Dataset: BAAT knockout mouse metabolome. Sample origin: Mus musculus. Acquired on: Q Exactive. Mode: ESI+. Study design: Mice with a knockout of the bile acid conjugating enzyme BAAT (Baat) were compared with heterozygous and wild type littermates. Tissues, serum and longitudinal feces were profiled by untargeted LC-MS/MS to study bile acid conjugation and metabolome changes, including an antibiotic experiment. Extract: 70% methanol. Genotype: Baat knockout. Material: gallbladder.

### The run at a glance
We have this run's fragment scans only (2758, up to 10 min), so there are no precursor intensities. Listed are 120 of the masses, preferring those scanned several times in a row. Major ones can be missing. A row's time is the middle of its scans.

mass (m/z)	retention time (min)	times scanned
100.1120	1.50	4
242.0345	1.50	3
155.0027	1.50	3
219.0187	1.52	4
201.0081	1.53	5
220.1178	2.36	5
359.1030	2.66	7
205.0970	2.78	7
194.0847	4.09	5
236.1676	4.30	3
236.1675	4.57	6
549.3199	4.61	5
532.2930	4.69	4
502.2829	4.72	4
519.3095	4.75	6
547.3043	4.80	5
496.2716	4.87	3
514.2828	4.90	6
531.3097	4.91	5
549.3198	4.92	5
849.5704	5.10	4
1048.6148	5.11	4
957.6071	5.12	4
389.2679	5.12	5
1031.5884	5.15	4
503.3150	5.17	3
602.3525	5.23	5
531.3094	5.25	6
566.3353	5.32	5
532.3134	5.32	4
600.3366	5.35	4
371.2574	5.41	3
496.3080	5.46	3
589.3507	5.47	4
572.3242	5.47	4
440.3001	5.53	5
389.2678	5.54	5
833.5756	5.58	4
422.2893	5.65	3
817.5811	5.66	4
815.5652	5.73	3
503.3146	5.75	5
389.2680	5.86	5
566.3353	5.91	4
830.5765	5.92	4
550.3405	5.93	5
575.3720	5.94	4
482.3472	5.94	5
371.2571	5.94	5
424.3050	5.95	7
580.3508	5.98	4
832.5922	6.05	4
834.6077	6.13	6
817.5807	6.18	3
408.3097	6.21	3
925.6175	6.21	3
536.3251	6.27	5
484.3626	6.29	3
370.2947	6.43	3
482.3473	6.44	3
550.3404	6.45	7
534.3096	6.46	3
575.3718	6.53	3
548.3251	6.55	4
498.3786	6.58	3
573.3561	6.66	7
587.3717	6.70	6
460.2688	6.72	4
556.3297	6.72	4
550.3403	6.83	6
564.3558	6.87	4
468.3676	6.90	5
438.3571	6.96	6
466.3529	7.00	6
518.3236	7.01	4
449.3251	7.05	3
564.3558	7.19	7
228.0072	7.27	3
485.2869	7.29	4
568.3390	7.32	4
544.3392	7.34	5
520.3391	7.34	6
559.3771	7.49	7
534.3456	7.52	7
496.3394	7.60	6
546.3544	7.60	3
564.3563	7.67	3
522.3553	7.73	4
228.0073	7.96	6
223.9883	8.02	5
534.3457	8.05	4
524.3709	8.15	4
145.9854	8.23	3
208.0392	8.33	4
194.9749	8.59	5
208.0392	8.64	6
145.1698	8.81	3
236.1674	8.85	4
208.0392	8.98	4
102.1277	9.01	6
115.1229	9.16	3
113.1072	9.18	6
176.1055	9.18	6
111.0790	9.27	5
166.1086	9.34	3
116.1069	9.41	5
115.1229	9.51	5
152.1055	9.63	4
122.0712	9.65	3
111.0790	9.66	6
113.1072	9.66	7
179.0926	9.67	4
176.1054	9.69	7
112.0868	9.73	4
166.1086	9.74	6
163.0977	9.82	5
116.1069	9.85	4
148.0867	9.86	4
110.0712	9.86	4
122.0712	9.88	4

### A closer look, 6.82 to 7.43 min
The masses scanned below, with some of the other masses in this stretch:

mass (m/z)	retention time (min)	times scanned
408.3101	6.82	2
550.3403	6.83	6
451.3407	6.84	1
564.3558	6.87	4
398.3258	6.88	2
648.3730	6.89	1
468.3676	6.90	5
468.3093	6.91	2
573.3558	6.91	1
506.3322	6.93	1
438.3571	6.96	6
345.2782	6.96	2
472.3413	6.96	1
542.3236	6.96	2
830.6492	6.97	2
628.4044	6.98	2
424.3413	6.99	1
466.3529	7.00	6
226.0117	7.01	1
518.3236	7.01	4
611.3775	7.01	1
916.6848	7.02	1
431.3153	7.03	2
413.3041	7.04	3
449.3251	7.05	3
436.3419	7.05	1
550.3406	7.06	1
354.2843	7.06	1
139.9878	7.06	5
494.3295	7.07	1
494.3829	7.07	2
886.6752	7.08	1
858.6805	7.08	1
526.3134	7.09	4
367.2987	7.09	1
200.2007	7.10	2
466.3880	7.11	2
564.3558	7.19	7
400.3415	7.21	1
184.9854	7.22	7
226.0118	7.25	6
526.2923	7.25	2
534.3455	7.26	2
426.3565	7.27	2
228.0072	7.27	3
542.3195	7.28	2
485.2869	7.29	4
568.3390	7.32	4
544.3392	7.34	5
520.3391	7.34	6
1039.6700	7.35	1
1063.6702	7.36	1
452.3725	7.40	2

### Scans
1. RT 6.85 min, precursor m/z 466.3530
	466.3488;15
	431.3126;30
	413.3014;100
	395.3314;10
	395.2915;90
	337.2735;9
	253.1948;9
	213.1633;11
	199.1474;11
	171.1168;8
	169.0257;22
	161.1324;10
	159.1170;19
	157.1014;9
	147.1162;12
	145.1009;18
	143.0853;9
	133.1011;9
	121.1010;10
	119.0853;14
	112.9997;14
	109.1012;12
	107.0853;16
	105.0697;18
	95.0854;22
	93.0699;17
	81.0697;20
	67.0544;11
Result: C27H48NO5+; most likely C27H44O5 as [M+NH4]+. No structure assigned.

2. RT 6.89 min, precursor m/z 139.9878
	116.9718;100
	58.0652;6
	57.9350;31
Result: Reads as inorganic or metal-containing ion. This scan alone may not settle the call.

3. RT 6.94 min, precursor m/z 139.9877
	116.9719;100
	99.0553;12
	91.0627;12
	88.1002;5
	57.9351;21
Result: Reads as inorganic or metal-containing ion.

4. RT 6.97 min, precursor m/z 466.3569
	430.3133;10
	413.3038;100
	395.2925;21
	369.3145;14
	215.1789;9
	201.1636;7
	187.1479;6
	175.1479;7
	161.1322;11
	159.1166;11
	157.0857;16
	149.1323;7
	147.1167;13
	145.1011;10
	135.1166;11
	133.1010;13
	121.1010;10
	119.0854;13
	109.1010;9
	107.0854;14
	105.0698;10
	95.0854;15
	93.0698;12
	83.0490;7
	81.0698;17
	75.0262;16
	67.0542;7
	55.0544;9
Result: By mass alone: 147.1167 C11H15+, 119.0854 C9H11+, 107.0854 C8H11+, 95.0854 C7H11+, 81.0698 C6H9+.

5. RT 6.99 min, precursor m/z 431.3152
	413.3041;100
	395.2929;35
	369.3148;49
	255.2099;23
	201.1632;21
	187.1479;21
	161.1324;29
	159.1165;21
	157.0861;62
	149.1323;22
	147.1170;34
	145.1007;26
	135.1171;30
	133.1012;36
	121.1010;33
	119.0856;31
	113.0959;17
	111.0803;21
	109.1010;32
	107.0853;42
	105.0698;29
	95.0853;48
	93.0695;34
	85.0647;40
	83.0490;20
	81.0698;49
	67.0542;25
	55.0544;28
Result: Appears at about the same time as scan 1, and the two masses fit one molecule, C27H44O5, as [M+NH4]+ there and [M+H-H2O]+ here. The ion is then C27H43O4+.

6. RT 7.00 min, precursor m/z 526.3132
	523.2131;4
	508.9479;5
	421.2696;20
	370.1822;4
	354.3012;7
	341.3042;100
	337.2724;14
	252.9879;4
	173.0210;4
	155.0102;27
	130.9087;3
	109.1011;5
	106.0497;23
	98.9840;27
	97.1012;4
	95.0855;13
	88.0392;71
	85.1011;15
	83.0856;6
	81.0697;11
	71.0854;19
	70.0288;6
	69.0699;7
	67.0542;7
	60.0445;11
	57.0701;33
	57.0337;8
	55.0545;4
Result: Tentatively the lipid LPS 18:0 (C24H48NO9P, [M+H]+).

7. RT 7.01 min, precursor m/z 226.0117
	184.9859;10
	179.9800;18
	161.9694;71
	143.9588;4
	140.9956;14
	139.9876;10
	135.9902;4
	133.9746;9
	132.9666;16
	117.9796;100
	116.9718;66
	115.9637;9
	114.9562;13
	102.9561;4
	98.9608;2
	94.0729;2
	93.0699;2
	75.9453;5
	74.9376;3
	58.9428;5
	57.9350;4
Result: Reads as inorganic or metal-containing ion.

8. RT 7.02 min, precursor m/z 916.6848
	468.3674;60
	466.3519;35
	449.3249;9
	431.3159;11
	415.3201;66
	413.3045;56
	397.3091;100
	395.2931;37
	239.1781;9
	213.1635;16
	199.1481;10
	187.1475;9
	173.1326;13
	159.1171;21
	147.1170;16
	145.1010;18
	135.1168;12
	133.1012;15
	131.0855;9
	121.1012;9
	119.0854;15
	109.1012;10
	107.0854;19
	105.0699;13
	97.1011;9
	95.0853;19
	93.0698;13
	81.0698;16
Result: By mass alone: 147.1170 C11H15+, 119.0854 C9H11+, 107.0854 C8H11+, 95.0853 C7H11+, 81.0698 C6H9+.

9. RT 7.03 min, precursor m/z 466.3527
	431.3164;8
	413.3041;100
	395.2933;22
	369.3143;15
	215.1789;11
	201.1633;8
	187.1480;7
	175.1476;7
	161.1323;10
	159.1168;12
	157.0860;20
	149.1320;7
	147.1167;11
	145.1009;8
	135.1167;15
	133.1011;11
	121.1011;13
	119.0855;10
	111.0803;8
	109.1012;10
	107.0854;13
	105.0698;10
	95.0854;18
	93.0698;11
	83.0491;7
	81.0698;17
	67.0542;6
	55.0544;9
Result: Level 3: related to the [M+NH4]+ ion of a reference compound, CCC1C(O)C2C(CC(O)C3(C)C(C(C)CC(C)C(=O)O)CCC23)C2(C)CCC(O)CC12, with -H2 (-2.0157 Da). Likely C27H44O5, observed as [M+NH4]+. Treat the relationship as a lead only.

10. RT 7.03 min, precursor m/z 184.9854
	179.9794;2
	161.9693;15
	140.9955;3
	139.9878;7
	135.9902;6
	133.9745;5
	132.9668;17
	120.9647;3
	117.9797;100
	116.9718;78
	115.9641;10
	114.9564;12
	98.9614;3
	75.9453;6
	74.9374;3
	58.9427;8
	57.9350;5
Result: Reads as inorganic or metal-containing ion.

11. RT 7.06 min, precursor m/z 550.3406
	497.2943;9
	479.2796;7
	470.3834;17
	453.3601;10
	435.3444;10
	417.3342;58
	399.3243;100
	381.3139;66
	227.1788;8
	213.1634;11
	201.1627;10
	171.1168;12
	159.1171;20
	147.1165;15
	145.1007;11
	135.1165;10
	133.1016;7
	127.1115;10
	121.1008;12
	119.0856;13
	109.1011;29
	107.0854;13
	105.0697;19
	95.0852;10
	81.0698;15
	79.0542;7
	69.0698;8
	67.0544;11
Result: Mass differences fit SO3 to 470.3834. Composition C27H52NO8S+; not identified further. Class: Steroids and steroid derivatives.

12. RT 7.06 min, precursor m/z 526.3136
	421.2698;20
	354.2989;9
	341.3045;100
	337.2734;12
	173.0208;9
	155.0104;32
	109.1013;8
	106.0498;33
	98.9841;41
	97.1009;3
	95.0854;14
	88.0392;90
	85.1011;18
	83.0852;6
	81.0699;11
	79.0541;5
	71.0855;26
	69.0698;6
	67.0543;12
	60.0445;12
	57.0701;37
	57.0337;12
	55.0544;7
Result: Tentatively the lipid LPS 18:0 (C24H48NO9P, [M+H]+).

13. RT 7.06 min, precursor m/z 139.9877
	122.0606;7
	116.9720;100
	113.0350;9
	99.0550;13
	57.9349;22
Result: Reads as inorganic or metal-containing ion.

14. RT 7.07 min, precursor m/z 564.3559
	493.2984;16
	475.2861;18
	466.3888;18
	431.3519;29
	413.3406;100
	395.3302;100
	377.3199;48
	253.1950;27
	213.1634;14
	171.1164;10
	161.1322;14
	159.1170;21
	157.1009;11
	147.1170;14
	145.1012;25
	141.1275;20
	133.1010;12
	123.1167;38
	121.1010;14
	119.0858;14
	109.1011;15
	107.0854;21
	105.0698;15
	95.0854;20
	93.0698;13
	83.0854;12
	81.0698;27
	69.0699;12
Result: C28H54NO8S+; most likely C28H50O8S as [M+NH4]+. No structure assigned. Class: Steroids and steroid derivatives.
Candidates for C28H50O8S [M+NH4]+, with the chance of each: CC(CCC(C)(O)C(C)(C)OS(=O)(=O)O)C1CCC2C3C(O)CC4CC(O)CCC4(C)C3CC(O)C12C (in silico), p=0.13; something else, p=0.87

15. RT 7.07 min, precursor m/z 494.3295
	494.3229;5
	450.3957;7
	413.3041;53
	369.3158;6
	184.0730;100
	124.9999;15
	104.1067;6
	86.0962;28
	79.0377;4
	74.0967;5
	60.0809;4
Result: By mass alone: 104.1067 C5H14NO+, 86.0962 C5H12N+, 74.0967 C4H12N+. Candidate ion formulas, none certain: C28H48NO4S+, score 0.62. If right, neutral C28H47NO4S, [M+H]+.

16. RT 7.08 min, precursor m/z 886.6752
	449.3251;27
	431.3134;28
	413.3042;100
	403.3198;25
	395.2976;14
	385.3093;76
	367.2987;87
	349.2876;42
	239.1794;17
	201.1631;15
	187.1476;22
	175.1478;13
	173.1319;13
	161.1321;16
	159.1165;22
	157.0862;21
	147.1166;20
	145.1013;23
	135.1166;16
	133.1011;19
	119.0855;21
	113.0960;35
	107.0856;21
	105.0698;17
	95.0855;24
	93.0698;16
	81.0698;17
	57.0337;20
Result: By mass alone: 157.0862 C8H13O3+, 119.0855 C9H11+, 113.0960 C7H13O+, 107.0856 C8H11+, 95.0855 C7H11+.

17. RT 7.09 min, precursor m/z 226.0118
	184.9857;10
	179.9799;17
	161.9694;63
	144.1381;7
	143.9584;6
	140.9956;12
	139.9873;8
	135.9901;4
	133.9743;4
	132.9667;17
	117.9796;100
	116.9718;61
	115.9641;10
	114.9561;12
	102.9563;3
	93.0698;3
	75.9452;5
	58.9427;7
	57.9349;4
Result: Reads as inorganic or metal-containing ion.

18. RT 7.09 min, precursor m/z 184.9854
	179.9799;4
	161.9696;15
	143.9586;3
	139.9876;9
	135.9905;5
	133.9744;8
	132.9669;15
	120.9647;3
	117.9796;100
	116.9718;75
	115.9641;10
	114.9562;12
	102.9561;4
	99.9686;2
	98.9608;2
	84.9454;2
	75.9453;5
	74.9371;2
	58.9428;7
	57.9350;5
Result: Reads as inorganic or metal-containing ion.

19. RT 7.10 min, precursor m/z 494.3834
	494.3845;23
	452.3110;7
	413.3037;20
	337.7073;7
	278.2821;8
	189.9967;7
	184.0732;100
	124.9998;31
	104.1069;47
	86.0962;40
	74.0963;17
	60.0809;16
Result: By mass alone: 104.1069 C5H14NO+, 86.0962 C5H12N+, 74.0963 C4H12N+, 60.0809 C3H10N+. Commonly read as 104.1069 (choline), though other structures fit.

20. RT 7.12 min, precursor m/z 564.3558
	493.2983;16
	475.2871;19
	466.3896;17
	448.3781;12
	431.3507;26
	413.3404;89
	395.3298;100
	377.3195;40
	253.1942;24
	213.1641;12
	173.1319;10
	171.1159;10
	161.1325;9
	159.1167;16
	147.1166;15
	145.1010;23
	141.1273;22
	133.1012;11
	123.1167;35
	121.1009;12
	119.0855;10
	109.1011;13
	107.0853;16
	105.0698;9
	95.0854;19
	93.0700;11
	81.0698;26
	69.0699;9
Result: C28H54NO8S+; most likely C28H50O8S as [M+NH4]+. No structure assigned. Class: Steroids and steroid derivatives.
Candidates for C28H50O8S [M+NH4]+, with the chance of each: CC(CCC(C)(O)C(C)(C)OS(=O)(=O)O)C1CCC2C3C(O)CC4CC(O)CCC4(C)C3CC(O)C12C (in silico), p=0.13; something else, p=0.87

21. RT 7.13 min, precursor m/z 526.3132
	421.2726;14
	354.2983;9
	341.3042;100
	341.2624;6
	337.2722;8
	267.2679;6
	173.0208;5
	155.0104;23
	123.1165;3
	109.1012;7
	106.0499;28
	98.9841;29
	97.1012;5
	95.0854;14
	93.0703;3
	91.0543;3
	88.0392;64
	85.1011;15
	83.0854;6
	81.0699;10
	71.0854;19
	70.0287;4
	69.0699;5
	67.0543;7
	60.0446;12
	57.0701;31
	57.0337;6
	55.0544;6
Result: Tentatively the lipid LPS 18:0 (C24H48NO9P, [M+H]+).

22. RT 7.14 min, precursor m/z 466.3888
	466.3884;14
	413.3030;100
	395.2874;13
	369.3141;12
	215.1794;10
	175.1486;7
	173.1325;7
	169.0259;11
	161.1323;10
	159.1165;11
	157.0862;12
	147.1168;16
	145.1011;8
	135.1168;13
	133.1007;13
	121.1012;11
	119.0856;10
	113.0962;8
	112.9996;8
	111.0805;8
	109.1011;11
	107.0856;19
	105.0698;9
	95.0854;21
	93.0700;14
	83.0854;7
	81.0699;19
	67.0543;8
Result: C28H52NO4+; most likely C28H48O4 as [M+NH4]+. No structure assigned. Class: Steroids and steroid derivatives. This scan alone may not settle the call.

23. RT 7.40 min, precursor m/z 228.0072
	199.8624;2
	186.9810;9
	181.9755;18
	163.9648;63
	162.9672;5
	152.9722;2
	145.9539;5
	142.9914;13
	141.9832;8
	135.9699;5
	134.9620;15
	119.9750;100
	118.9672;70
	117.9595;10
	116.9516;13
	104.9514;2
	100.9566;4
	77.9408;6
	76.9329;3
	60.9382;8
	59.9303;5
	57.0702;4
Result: Reads as inorganic or metal-containing ion.

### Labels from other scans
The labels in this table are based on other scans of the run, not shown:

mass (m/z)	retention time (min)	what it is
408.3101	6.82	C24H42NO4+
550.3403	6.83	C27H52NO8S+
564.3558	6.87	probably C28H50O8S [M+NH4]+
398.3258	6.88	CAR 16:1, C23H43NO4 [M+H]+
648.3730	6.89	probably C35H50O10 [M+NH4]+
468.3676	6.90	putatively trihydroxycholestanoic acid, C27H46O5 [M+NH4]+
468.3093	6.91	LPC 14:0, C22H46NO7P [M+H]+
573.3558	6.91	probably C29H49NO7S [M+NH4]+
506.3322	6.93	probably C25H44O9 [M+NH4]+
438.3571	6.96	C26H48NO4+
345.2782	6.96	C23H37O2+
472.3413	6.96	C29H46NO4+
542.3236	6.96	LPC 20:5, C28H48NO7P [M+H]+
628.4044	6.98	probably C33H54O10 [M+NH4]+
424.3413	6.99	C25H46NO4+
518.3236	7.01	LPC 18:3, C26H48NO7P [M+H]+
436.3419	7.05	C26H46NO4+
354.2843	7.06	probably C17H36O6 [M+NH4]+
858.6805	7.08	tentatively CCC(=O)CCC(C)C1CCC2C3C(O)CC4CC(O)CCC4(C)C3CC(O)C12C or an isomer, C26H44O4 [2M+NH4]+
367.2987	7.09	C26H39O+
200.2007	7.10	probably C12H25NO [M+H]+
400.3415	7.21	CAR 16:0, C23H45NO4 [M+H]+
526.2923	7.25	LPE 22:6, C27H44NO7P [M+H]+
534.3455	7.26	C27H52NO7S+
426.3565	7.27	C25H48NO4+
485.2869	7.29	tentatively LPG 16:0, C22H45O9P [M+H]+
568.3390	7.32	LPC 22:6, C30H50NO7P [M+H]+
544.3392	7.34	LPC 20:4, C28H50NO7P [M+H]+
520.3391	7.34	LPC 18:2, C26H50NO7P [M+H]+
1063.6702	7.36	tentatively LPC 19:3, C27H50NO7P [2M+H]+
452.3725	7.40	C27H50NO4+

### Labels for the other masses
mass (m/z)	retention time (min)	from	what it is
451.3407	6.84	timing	probably [M+H]+ of the molecule that gives 468.3676 (putatively trihydroxycholestanoic acid)
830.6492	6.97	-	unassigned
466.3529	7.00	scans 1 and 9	probably C27H44O5 [M+NH4]+
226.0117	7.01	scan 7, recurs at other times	probably an inorganic or metal-containing ion (perhaps background, or a peak's tail)
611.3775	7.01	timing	probably [M+H]+ of the molecule that gives 628.4044 (C33H54O10)
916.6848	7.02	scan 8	unassigned
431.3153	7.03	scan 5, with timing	probably [M+H-H2O]+ of the molecule that gives 466.3529 (C27H44O5)
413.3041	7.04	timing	probably [M+H-2H2O]+ of the molecule that gives 466.3529 (C27H44O5)
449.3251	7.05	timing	probably [M+H]+ of the molecule that gives 466.3529 (C27H44O5)
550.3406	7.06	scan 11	C27H52NO8S+
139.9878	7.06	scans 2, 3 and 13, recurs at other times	probably an inorganic or metal-containing ion (perhaps background, or a peak's tail)
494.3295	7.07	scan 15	unassigned
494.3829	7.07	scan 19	unassigned
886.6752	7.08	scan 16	unassigned
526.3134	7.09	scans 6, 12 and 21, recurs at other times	tentatively LPS 18:0, C24H48NO9P [M+H]+ (perhaps background, or a peak's tail)
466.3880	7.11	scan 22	probably C28H48O4 [M+NH4]+
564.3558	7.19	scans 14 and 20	probably C28H50O8S [M+NH4]+
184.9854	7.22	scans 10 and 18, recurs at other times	probably an inorganic or metal-containing ion (perhaps background, or a peak's tail)
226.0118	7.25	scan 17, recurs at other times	probably an inorganic or metal-containing ion (perhaps background, or a peak's tail)
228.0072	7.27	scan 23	probably an inorganic or metal-containing ion
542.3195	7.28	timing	probably [M+Na]+ of the molecule that gives 520.3391 (LPC 18:2)
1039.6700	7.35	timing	probably [2M+H]+ of the molecule that gives 520.3391 (LPC 18:2)

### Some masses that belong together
- At 6.90 min, 2 masses probably come from one molecule, putatively trihydroxycholestanoic acid (C27H46O5): 468.3676 [M+NH4]+ and 451.3407 [M+H]+.
- At 6.98 min, 2 masses probably come from one molecule, C33H54O10: 628.4044 [M+NH4]+ and 611.3775 [M+H]+.
- At 7.00 min, 4 masses probably come from one molecule, C27H44O5: 466.3529 [M+NH4]+, 449.3251 [M+H]+, 431.3153 [M+H-H2O]+ and 413.3041 [M+H-2H2O]+.
- At 7.34 min, 3 masses probably come from one molecule, LPC 18:2 (C26H50NO7P): 520.3391 [M+H]+, 542.3195 [M+Na]+ and 1039.6700 [2M+H]+.